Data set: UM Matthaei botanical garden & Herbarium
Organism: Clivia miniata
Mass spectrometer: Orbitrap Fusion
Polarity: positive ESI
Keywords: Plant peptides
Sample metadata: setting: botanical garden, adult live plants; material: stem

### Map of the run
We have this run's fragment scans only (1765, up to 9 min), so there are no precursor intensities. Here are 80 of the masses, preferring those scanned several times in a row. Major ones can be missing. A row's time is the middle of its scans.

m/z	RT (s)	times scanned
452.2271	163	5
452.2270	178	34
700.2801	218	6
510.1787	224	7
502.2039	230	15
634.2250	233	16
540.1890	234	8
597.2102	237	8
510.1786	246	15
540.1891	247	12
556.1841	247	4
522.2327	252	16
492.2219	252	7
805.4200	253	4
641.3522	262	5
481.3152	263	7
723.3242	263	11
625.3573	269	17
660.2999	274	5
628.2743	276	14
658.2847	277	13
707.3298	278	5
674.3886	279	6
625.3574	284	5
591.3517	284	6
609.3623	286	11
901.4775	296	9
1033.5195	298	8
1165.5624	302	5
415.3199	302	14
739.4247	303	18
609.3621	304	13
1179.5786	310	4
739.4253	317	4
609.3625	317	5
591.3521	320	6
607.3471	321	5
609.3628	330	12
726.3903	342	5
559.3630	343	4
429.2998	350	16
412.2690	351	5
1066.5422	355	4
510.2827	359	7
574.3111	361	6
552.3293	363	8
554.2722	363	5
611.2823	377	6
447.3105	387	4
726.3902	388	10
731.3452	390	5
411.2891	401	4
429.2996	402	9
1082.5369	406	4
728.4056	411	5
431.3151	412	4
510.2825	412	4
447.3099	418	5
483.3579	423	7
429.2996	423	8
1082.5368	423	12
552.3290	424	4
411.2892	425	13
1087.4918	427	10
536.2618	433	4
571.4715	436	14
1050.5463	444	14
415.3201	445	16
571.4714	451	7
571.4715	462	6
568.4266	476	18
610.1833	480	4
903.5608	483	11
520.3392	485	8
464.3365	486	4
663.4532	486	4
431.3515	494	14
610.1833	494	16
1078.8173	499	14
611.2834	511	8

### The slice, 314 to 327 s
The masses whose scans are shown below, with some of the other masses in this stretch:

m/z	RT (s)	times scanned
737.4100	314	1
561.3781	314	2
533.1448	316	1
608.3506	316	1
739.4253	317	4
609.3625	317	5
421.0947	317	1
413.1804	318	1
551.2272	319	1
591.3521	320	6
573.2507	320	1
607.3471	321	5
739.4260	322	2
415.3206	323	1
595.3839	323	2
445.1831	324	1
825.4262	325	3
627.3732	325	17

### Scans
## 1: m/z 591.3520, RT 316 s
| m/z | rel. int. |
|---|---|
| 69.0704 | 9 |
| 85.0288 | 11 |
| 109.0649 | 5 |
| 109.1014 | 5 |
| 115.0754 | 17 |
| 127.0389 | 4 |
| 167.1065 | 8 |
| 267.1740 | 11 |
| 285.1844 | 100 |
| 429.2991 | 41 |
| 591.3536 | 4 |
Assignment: Likely formula C33H50O9 ([M+H]+, ion C33H51O9+). Likely class: Steroids and steroid derivatives.
Peak formulas, by exact mass: m/z 69.0704 C5H9+; m/z 85.0288 C4H5O2+; m/z 109.0649 C7H9O+; m/z 109.1014 C8H13+; m/z 115.0754 C6H11O2+; m/z 127.0389 C6H7O3+; m/z 167.1065 C10H15O2+; m/z 267.1740 C19H23O+; m/z 285.1844 C19H25O2+; m/z 429.2991 C27H41O4+; m/z 591.3536 precursor

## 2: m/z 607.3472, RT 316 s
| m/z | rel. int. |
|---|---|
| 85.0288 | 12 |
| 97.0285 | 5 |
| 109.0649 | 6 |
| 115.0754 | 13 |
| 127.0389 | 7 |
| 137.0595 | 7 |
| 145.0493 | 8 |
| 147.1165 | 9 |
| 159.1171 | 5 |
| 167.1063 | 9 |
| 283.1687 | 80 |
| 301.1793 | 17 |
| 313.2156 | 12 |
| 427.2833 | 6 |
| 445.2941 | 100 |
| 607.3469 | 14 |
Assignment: Likely formula C33H50O10 ([M+H]+, ion C33H51O10+).
Peak formulas, by exact mass: m/z 85.0288 C4H5O2+; m/z 97.0285 C5H5O2+; m/z 109.0649 C7H9O+; m/z 115.0754 C6H11O2+; m/z 127.0389 C6H7O3+; m/z 137.0595 C8H9O2+; m/z 145.0493 C6H9O4+; m/z 147.1165 C11H15+; m/z 159.1171 C12H15+; m/z 167.1063 C10H15O2+; m/z 283.1687 C19H23O2+; m/z 301.1793 C19H25O3+; m/z 313.2156 C21H29O2+; m/z 427.2833 C27H39O4+; m/z 445.2941 C27H41O5+; m/z 607.3469 precursor

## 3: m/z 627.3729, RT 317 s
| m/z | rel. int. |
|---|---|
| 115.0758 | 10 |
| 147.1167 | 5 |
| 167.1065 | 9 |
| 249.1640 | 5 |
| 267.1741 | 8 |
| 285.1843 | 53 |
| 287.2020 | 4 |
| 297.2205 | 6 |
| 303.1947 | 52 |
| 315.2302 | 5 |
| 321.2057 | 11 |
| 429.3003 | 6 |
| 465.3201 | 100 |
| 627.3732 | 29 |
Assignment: Likely formula C33H54O11 ([M+H]+, ion C33H55O11+). Likely class: Steroids and steroid derivatives.
Peak formulas, by exact mass: m/z 115.0758 C6H11O2+; m/z 147.1167 C11H15+; m/z 167.1065 C10H15O2+; m/z 249.1640 C19H21+; m/z 267.1741 C19H23O+; m/z 285.1843 C19H25O2+; m/z 287.2020 C19H27O2+; m/z 297.2205 C21H29O+; m/z 303.1947 C19H27O3+; m/z 321.2057 C19H29O4+; m/z 429.3003 C27H41O4+; m/z 465.3201 C27H45O6+; m/z 627.3732 precursor

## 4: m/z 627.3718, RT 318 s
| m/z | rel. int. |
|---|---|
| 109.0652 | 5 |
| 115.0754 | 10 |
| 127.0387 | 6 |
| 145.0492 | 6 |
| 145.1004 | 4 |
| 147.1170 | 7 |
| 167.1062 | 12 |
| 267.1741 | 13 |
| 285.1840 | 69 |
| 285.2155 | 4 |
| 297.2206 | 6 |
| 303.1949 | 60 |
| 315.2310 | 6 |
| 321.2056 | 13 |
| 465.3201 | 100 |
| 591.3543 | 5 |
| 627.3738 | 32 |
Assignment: The ion is C33H55O11+. Likely class: Steroids and steroid derivatives.
Peak formulas, by exact mass: m/z 109.0652 C7H9O+; m/z 115.0754 C6H11O2+; m/z 127.0387 C6H7O3+; m/z 145.0492 C6H9O4+; m/z 145.1004 C11H13+; m/z 147.1170 C11H15+; m/z 167.1062 C10H15O2+; m/z 267.1741 C19H23O+; m/z 285.1840 C19H25O2+; m/z 297.2206 C21H29O+; m/z 303.1949 C19H27O3+; m/z 315.2310 C21H31O2+; m/z 321.2056 C19H29O4+; m/z 465.3201 C27H45O6+; m/z 591.3543 C33H51O9+ (2 H2O lost); m/z 627.3738 precursor

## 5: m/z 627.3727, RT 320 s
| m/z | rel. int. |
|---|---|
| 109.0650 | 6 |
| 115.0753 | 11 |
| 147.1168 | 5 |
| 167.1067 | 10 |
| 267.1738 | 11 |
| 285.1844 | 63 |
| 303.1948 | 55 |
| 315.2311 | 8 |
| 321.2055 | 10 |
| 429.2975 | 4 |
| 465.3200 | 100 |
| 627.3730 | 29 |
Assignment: Likely formula C33H54O11 ([M+H]+, ion C33H55O11+). Likely class: Steroids and steroid derivatives.
Peak formulas, by exact mass: m/z 109.0650 C7H9O+; m/z 115.0753 C6H11O2+; m/z 147.1168 C11H15+; m/z 167.1067 C10H15O2+; m/z 267.1738 C19H23O+; m/z 285.1844 C19H25O2+; m/z 303.1948 C19H27O3+; m/z 315.2311 C21H31O2+; m/z 321.2055 C19H29O4+; m/z 465.3200 C27H45O6+; m/z 627.3730 precursor

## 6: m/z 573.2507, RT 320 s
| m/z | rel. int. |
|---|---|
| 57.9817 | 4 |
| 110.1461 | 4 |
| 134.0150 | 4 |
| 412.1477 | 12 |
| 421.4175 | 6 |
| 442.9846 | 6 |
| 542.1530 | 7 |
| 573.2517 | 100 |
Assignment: Tentative composition C27H41O13+. A better scan would help confirm this.

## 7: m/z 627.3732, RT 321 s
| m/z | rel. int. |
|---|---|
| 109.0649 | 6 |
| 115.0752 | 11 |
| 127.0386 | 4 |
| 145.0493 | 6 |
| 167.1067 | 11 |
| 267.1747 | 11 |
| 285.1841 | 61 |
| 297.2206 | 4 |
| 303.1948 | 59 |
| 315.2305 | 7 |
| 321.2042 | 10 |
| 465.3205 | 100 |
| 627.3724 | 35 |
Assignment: Likely formula C33H54O11 ([M+H]+, ion C33H55O11+). Likely class: Steroids and steroid derivatives.
Peak formulas, by exact mass: m/z 109.0649 C7H9O+; m/z 115.0752 C6H11O2+; m/z 127.0386 C6H7O3+; m/z 145.0493 C6H9O4+; m/z 167.1067 C10H15O2+; m/z 267.1747 C19H23O+; m/z 285.1841 C19H25O2+; m/z 297.2206 C21H29O+; m/z 303.1948 C19H27O3+; m/z 315.2305 C21H31O2+; m/z 465.3205 C27H45O6+; m/z 627.3724 precursor

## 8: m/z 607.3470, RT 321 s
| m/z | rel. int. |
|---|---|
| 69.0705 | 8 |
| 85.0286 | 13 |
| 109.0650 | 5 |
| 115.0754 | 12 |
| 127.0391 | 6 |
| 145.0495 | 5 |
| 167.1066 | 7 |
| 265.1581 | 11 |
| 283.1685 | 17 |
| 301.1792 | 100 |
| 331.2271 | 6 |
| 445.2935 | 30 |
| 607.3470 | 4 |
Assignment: The ion is C33H51O10+. Likely class: Steroids and steroid derivatives.
Peak formulas, by exact mass: m/z 69.0705 C5H9+; m/z 85.0286 C4H5O2+; m/z 109.0650 C7H9O+; m/z 115.0754 C6H11O2+; m/z 127.0391 C6H7O3+; m/z 145.0495 C6H9O4+; m/z 167.1066 C10H15O2+; m/z 265.1581 C19H21O+; m/z 283.1685 C19H23O2+; m/z 301.1792 C19H25O3+; m/z 331.2271 C21H31O3+; m/z 445.2935 C27H41O5+; m/z 607.3470 precursor

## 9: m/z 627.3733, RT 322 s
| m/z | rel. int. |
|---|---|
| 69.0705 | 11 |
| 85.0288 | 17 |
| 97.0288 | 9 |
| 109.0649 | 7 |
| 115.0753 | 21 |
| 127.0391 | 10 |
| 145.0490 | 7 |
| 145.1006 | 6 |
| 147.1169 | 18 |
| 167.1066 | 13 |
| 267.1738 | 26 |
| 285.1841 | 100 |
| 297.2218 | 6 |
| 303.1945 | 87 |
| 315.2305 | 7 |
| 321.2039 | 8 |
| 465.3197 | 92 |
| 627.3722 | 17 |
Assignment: Likely formula C33H54O11 ([M+H]+, ion C33H55O11+). Likely class: Steroids and steroid derivatives.
Peak formulas, by exact mass: m/z 69.0705 C5H9+; m/z 85.0288 C4H5O2+; m/z 97.0288 C5H5O2+; m/z 109.0649 C7H9O+; m/z 115.0753 C6H11O2+; m/z 127.0391 C6H7O3+; m/z 145.0490 C6H9O4+; m/z 145.1006 C11H13+; m/z 147.1169 C11H15+; m/z 167.1066 C10H15O2+; m/z 267.1738 C19H23O+; m/z 285.1841 C19H25O2+; m/z 297.2218 C21H29O+; m/z 303.1945 C19H27O3+; m/z 315.2305 C21H31O2+; m/z 465.3197 C27H45O6+; m/z 627.3722 precursor

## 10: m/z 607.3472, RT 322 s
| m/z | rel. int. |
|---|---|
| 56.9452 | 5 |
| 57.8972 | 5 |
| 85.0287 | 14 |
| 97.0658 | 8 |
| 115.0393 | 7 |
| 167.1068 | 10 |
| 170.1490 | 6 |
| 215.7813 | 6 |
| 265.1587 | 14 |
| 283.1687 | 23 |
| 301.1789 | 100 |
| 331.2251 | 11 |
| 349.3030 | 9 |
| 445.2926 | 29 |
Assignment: The ion is C33H51O10+. Likely class: Steroids and steroid derivatives.
Peak formulas, by exact mass: m/z 85.0287 C4H5O2+; m/z 97.0658 C6H9O+; m/z 115.0393 C5H7O3+; m/z 167.1068 C10H15O2+; m/z 265.1587 C19H21O+; m/z 283.1687 C19H23O2+; m/z 301.1789 C19H25O3+

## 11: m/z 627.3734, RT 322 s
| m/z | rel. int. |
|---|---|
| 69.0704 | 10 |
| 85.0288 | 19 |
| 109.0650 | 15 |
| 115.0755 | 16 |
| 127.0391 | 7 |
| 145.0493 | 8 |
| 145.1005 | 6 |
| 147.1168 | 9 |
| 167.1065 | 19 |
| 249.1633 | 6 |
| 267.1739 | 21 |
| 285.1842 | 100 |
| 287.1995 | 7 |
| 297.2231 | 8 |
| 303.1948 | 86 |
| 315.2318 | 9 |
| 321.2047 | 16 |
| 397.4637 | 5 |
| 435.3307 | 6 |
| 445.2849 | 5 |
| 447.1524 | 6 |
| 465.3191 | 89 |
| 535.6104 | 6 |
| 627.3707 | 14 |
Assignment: Likely formula C33H54O11 ([M+H]+, ion C33H55O11+). Likely class: Steroids and steroid derivatives.
Peak formulas, by exact mass: m/z 69.0704 C5H9+; m/z 85.0288 C4H5O2+; m/z 109.0650 C7H9O+; m/z 115.0755 C6H11O2+; m/z 127.0391 C6H7O3+; m/z 145.0493 C6H9O4+; m/z 145.1005 C11H13+; m/z 147.1168 C11H15+; m/z 167.1065 C10H15O2+; m/z 249.1633 C19H21+; m/z 267.1739 C19H23O+; m/z 285.1842 C19H25O2+; m/z 287.1995 C19H27O2+; m/z 297.2231 C21H29O+; m/z 303.1948 C19H27O3+; m/z 315.2318 C21H31O2+; m/z 321.2047 C19H29O4+; m/z 435.3307 C23H47O7+; m/z 465.3191 C27H45O6+; m/z 627.3707 precursor

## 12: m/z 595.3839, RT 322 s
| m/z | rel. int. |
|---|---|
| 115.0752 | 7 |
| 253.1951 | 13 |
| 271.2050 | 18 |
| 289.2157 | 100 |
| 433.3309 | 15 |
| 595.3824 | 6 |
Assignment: Likely formula C33H54O9 ([M+H]+, ion C33H55O9+). Likely class: Steroids and steroid derivatives.
Peak formulas, by exact mass: m/z 115.0752 C6H11O2+; m/z 253.1951 C19H25+; m/z 271.2050 C19H27O+; m/z 289.2157 C19H29O2+; m/z 433.3309 C27H45O4+; m/z 595.3824 precursor

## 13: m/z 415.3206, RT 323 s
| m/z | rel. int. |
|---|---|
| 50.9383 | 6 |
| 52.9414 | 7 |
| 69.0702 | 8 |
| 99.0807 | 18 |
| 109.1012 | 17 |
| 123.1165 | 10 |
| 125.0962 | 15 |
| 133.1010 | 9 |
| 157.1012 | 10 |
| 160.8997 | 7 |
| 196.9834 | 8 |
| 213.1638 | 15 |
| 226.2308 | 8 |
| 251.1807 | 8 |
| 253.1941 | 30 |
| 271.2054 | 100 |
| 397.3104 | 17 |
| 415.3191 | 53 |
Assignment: The ion is C27H43O3+.
Peak formulas, by exact mass: m/z 69.0702 C5H9+; m/z 99.0807 C6H11O+; m/z 109.1012 C8H13+; m/z 123.1165 C9H15+; m/z 125.0962 C8H13O+; m/z 133.1010 C10H13+; m/z 157.1012 C12H13+; m/z 213.1638 C16H21+; m/z 253.1941 C19H25+; m/z 271.2054 C19H27O+; m/z 397.3104 C27H41O2+ (H2O lost); m/z 415.3191 precursor

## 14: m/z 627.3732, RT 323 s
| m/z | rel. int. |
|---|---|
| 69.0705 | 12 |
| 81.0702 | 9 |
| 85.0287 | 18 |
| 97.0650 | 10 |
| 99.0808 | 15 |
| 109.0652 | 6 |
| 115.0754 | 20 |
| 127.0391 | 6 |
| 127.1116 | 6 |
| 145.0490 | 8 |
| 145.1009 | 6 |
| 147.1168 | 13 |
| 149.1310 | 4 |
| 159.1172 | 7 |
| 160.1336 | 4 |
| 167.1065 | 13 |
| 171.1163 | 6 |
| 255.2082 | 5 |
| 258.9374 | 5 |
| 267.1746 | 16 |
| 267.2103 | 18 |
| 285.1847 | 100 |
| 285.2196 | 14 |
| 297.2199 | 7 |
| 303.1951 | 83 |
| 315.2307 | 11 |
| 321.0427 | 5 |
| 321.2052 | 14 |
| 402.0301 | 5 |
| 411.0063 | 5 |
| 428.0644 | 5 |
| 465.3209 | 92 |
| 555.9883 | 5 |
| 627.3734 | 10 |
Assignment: Likely formula C33H54O11 ([M+H]+, ion C33H55O11+). Likely class: Steroids and steroid derivatives.
Peak formulas, by exact mass: m/z 69.0705 C5H9+; m/z 81.0702 C6H9+; m/z 85.0287 C4H5O2+; m/z 97.0650 C6H9O+; m/z 99.0808 C6H11O+; m/z 109.0652 C7H9O+; m/z 115.0754 C6H11O2+; m/z 127.0391 C6H7O3+; m/z 127.1116 C8H15O+; m/z 145.0490 C6H9O4+; m/z 145.1009 C11H13+; m/z 147.1168 C11H15+; m/z 159.1172 C12H15+; m/z 167.1065 C10H15O2+; m/z 171.1163 C13H15+; m/z 267.1746 C19H23O+; m/z 267.2103 C20H27+; m/z 285.1847 C19H25O2+; m/z 303.1951 C19H27O3+; m/z 315.2307 C21H31O2+; m/z 321.2052 C19H29O4+; m/z 465.3209 C27H45O6+; m/z 627.3734 precursor

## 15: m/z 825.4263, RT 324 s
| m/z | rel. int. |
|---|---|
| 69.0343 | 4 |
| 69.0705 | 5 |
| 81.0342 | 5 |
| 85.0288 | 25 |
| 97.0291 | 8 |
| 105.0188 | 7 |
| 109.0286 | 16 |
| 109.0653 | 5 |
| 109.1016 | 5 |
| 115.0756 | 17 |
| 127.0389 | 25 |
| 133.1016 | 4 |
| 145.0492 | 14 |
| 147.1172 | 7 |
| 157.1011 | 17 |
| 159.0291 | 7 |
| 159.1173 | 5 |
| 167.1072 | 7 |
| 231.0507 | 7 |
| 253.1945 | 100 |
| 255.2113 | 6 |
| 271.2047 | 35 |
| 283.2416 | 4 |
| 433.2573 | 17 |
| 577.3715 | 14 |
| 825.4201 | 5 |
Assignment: The ion is C42H65O16+.
Peak formulas, by exact mass: m/z 69.0343 C4H5O+; m/z 69.0705 C5H9+; m/z 81.0342 C5H5O+; m/z 85.0288 C4H5O2+; m/z 97.0291 C5H5O2+; m/z 105.0188 C3H5O4+; m/z 109.0286 C6H5O2+; m/z 109.0653 C7H9O+; m/z 109.1016 C8H13+; m/z 115.0756 C6H11O2+; m/z 127.0389 C6H7O3+; m/z 133.1016 C10H13+; m/z 145.0492 C6H9O4+; m/z 147.1172 C11H15+; m/z 157.1011 C12H13+; m/z 159.0291 C6H7O5+; m/z 159.1173 C12H15+; m/z 167.1072 C10H15O2+; m/z 231.0507 C9H11O7+; m/z 253.1945 C19H25+; m/z 255.2113 C19H27+; m/z 271.2047 C19H27O+; m/z 283.2416 C21H31+; m/z 433.2573 C25H37O6+; m/z 577.3715 C33H53O8+; m/z 825.4201 precursor

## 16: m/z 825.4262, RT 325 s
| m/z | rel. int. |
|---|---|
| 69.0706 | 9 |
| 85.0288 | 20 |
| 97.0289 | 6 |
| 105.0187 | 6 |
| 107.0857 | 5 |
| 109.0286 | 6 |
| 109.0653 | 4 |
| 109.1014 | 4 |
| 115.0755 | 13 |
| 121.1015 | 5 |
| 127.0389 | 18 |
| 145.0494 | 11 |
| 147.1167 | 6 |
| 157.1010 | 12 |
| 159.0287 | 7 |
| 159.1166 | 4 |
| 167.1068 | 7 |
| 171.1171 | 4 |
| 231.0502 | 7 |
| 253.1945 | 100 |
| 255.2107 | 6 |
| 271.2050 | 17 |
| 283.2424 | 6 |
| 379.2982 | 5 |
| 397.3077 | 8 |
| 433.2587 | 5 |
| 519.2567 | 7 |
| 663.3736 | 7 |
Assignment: The ion is C42H65O16+.
Peak formulas, by exact mass: m/z 69.0706 C5H9+; m/z 85.0288 C4H5O2+; m/z 97.0289 C5H5O2+; m/z 105.0187 C3H5O4+; m/z 107.0857 C8H11+; m/z 109.0286 C6H5O2+; m/z 109.0653 C7H9O+; m/z 109.1014 C8H13+; m/z 115.0755 C6H11O2+; m/z 121.1015 C9H13+; m/z 127.0389 C6H7O3+; m/z 145.0494 C6H9O4+; m/z 147.1167 C11H15+; m/z 157.1010 C12H13+; m/z 159.0287 C6H7O5+; m/z 159.1166 C12H15+; m/z 167.1068 C10H15O2+; m/z 171.1171 C13H15+; m/z 231.0502 C9H11O7+; m/z 253.1945 C19H25+; m/z 255.2107 C19H27+; m/z 271.2050 C19H27O+; m/z 283.2424 C21H31+; m/z 379.2982 C27H39O+; m/z 433.2587 C25H37O6+; m/z 519.2567 C28H39O9+; m/z 663.3736 C36H55O11+

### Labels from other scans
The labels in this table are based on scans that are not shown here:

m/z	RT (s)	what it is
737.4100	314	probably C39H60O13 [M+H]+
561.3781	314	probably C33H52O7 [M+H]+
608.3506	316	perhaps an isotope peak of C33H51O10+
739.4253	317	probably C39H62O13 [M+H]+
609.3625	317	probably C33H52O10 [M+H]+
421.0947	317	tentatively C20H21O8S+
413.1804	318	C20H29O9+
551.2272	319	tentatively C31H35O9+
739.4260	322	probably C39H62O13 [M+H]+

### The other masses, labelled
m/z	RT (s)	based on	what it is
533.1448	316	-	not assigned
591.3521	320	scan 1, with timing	probably [M+H-H2O]+ of the molecule that gives 609.3625 (C33H52O10)
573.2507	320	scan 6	tentatively C27H41O13+
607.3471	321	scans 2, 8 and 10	probably C33H50O10 [M+H]+
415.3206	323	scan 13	C27H43O3+
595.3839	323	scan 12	probably C33H54O9 [M+H]+
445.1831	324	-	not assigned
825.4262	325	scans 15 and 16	C42H65O16+
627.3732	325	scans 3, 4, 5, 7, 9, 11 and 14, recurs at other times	probably C33H54O11 [M+H]+ (perhaps background, or a peak's tail)

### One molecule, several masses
- At 317 s, 2 masses probably come from one molecule, C33H52O10: 609.3625 [M+H]+ and 591.3521 [M+H-H2O]+.